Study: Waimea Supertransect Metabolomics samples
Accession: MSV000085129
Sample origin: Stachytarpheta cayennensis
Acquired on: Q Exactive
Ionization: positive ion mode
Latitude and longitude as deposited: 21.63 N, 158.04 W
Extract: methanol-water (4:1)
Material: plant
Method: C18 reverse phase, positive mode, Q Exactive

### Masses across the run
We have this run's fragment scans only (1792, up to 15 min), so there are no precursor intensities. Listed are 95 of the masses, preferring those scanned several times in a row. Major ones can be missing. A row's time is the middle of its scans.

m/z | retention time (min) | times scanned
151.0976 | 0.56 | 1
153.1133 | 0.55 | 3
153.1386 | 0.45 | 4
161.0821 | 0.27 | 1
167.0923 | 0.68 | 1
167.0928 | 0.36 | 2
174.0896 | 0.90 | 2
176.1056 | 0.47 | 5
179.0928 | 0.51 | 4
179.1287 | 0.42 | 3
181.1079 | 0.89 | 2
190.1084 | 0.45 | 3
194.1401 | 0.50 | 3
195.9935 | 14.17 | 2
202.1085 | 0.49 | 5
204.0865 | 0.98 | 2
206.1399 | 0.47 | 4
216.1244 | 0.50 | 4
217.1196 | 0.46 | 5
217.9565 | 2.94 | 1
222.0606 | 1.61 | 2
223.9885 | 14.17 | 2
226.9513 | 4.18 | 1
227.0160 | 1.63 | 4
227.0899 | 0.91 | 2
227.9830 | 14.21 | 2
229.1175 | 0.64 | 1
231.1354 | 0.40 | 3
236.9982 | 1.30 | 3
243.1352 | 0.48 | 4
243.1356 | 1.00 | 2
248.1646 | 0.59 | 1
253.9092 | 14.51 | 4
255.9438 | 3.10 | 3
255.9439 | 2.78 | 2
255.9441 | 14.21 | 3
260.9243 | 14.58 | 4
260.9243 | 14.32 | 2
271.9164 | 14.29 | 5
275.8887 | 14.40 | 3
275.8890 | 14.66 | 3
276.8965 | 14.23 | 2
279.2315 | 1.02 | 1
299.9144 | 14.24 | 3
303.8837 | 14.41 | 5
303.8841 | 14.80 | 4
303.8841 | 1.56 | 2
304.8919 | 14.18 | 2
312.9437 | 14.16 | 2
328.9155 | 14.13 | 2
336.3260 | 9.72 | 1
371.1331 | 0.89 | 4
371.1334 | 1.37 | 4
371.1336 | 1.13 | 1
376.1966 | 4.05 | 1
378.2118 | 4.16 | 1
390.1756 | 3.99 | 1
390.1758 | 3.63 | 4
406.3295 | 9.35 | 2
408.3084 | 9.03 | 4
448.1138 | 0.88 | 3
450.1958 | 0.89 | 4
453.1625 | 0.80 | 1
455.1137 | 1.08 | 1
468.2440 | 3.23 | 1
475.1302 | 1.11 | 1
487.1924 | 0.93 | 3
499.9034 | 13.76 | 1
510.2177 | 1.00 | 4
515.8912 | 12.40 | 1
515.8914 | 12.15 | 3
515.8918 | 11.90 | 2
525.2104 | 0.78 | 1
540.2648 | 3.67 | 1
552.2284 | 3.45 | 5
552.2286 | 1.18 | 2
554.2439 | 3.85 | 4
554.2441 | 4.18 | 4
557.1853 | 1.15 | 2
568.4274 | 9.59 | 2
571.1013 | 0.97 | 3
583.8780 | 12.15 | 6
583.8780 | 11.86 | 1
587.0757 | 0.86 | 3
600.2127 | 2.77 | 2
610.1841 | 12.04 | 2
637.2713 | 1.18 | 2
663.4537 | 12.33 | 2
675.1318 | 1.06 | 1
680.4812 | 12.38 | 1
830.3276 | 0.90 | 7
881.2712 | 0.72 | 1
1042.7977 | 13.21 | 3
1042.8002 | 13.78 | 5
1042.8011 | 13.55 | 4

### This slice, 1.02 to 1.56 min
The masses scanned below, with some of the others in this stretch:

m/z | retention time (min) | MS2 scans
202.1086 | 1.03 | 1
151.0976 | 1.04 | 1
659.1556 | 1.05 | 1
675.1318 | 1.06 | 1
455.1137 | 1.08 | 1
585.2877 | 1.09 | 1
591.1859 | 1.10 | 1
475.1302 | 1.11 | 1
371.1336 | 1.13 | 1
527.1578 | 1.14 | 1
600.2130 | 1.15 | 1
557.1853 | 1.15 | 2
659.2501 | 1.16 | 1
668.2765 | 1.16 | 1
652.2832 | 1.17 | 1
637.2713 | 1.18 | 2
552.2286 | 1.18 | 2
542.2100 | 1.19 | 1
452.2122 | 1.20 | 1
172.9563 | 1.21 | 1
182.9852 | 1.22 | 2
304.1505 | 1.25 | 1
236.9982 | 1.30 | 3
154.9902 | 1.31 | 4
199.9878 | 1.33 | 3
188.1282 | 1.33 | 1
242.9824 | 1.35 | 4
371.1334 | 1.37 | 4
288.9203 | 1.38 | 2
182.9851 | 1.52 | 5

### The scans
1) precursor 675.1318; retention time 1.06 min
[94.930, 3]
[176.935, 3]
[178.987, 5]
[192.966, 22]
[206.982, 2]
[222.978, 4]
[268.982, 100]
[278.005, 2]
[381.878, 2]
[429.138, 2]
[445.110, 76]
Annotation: Likely inorganic or metal-containing ion. Confidence 0.80.

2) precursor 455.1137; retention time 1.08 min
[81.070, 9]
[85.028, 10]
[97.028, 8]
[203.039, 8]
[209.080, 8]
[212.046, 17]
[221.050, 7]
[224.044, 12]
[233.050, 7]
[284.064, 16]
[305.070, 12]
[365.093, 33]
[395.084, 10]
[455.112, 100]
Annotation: By mass alone: 97.028 C5H5O2+, 85.028 C4H5O2+, 81.070 C6H9+. No formula scored well. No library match.

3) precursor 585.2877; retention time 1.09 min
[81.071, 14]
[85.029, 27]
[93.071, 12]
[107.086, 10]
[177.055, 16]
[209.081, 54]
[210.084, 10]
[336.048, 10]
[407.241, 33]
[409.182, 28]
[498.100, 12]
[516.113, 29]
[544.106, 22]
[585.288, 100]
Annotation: By mass alone: 107.086 C8H11+, 85.029 C4H5O2+. No formula scored well. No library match.

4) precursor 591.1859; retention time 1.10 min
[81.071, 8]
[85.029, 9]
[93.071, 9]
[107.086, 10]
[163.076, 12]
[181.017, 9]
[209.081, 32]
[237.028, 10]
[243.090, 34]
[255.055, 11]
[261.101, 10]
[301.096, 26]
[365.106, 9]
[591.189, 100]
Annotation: By mass alone: 107.086 C8H11+, 85.029 C4H5O2+. No formula scored well. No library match.

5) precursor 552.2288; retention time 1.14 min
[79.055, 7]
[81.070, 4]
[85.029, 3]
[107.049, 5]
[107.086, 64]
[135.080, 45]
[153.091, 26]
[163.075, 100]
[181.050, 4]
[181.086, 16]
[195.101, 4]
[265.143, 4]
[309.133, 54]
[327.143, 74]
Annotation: Likely formula C23H34O14 ([M+NH4]+, ion C23H38NO14+). Confidence 0.83.
Peak formulas, by exact mass:
  79.055 = C6H7+
  107.049 = C7H7O+
  107.086 = C8H11+
  135.080 = C9H11O+
  153.091 = C9H13O2+
  163.075 = C10H11O2+
  181.086 = C10H13O3+

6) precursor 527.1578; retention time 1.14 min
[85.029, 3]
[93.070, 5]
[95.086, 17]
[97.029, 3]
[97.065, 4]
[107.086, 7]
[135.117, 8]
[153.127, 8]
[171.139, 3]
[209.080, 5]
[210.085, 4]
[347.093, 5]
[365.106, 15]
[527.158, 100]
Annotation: Ion formula probably C18H32NaO16+. Confidence 0.68.
Peak formulas, by exact mass:
  85.029 = C4H5O2+
  93.070 = C7H9+
  95.086 = C7H11+
  97.029 = C5H5O2+
  97.065 = C6H9O+
  107.086 = C8H11+
  135.117 = C10H15+
  153.127 = C10H17O+
  171.139 = C10H19O2+
  209.080 = C11H13O4+
  365.106 = C12H22NaO11+
  527.158 = C18H32NaO16+ precursor

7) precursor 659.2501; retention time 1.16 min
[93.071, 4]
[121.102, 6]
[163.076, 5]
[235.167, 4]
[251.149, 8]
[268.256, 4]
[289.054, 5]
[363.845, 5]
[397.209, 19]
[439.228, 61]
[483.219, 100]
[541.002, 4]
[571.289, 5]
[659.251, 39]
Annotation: Ion formula probably C28H44NaO16+. Another ion of the same compound would help confirm this.

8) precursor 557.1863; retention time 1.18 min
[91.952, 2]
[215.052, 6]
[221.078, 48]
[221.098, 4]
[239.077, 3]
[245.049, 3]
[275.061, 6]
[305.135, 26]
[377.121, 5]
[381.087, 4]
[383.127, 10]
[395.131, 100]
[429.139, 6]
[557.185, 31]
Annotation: Comes out with scan 5, and together they fit one molecule, C23H34O14, as [M+NH4]+ there and [M+Na]+ here. The ion is then C23H34NaO14+.

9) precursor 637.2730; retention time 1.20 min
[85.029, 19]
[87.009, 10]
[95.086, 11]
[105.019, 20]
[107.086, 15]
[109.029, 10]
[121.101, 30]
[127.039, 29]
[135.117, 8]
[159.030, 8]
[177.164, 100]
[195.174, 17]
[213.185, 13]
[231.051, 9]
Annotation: By mass alone: 159.030 C6H7O5+, 135.117 C10H15+, 127.039 C6H7O3+, 121.101 C9H13+, 109.029 C6H5O2+, 107.086 C8H11+, 105.019 C3H5O4+, 95.086 C7H11+, 85.029 C4H5O2+. No formula scored well. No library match.

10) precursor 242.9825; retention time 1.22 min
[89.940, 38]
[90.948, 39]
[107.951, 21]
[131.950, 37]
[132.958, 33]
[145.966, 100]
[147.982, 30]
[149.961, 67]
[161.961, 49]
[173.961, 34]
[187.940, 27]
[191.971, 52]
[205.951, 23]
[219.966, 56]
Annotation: Likely inorganic or metal-containing ion. Confidence 0.80.

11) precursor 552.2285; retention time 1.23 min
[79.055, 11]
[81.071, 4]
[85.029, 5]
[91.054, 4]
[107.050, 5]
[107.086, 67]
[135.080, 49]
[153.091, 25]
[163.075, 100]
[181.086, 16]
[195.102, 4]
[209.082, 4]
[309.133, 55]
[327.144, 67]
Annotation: Likely formula C23H34O14 ([M+NH4]+, ion C23H38NO14+). Confidence 0.83.
Peak formulas, by exact mass:
  79.055 = C6H7+
  85.029 = C4H5O2+
  91.054 = C7H7+
  107.050 = C7H7O+
  107.086 = C8H11+
  135.080 = C9H11O+
  153.091 = C9H13O2+
  163.075 = C10H11O2+
  181.086 = C10H13O3+
  195.102 = C11H15O3+
  209.082 = C11H13O4+
  309.133 = C16H21O6+

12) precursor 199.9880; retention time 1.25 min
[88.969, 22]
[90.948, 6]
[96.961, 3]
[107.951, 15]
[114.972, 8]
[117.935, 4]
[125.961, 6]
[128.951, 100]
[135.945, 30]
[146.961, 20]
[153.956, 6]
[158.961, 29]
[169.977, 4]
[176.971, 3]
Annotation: Likely inorganic or metal-containing ion. Confidence 0.80.

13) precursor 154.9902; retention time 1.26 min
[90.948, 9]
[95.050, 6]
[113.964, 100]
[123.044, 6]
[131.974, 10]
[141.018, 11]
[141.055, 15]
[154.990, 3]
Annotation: Probably not a sample metabolite as such: iron adduct ion, FeC4H7N2O+. Confidence 0.86.

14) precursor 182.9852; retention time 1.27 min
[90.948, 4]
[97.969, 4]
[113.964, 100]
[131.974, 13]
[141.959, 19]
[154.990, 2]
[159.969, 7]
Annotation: Likely inorganic or metal-containing ion. Confidence 0.80.

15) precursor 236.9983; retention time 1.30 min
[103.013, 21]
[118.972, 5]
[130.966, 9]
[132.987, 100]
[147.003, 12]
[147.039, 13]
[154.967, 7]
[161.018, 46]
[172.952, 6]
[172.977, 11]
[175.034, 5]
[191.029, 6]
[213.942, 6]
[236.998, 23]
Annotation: Likely inorganic or metal-containing ion. A better scan would help confirm this. Confidence 0.78.

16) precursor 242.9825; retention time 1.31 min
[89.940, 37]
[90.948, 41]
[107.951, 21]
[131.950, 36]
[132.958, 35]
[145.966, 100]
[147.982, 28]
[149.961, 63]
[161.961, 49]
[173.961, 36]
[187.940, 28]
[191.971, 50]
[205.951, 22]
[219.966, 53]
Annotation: Likely inorganic or metal-containing ion. Confidence 0.80.

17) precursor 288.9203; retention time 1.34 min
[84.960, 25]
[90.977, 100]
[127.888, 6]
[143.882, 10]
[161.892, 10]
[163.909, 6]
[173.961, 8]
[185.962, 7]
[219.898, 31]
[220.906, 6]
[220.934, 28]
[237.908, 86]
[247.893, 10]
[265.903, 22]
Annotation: Likely inorganic or metal-containing ion. Confidence 0.80.

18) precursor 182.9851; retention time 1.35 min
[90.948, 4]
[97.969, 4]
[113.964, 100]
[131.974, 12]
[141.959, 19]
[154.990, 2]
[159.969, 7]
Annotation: Likely inorganic or metal-containing ion. Confidence 0.80.

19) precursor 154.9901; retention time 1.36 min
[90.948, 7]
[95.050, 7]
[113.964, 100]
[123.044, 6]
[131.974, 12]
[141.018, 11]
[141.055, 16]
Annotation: Probably not a sample metabolite as such: iron adduct ion, FeC4H7N2O+. Confidence 0.86.

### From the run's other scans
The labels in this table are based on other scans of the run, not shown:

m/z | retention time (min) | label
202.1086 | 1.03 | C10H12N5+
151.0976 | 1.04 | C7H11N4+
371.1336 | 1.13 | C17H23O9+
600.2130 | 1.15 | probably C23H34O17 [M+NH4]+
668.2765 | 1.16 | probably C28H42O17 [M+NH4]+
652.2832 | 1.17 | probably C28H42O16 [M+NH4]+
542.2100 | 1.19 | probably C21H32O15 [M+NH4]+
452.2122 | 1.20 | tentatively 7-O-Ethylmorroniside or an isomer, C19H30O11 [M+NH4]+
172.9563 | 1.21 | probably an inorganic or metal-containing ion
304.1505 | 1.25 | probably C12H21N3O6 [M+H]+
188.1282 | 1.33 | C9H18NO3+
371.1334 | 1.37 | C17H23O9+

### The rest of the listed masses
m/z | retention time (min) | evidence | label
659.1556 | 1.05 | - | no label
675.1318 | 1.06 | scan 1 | probably an inorganic or metal-containing ion
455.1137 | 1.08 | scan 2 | no label
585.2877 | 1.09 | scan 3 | no label
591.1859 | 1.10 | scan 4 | no label
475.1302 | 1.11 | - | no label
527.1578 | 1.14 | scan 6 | tentatively C18H32NaO16+
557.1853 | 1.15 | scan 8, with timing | probably [M+Na]+ of the molecule that gives 552.2286 (C23H34O14)
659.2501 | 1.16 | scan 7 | tentatively C28H44NaO16+
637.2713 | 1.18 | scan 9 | no label
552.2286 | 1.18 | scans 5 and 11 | probably C23H34O14 [M+NH4]+
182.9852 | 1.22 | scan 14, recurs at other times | probably an inorganic or metal-containing ion (perhaps background, or a peak's tail)
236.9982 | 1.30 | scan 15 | probably an inorganic or metal-containing ion
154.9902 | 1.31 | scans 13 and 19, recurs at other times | probably an iron adduct ion (perhaps background, or a peak's tail)
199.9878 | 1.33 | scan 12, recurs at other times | probably an inorganic or metal-containing ion (perhaps background, or a peak's tail)
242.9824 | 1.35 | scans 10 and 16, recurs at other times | probably an inorganic or metal-containing ion (perhaps background, or a peak's tail)
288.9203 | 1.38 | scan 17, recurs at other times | probably an inorganic or metal-containing ion (perhaps background, or a peak's tail)
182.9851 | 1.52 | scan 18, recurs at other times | probably an inorganic or metal-containing ion (perhaps background, or a peak's tail)

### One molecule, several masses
- At 1.18 min, 2 masses probably come from one molecule, C23H34O14: 552.2286 [M+NH4]+ and 557.1853 [M+Na]+.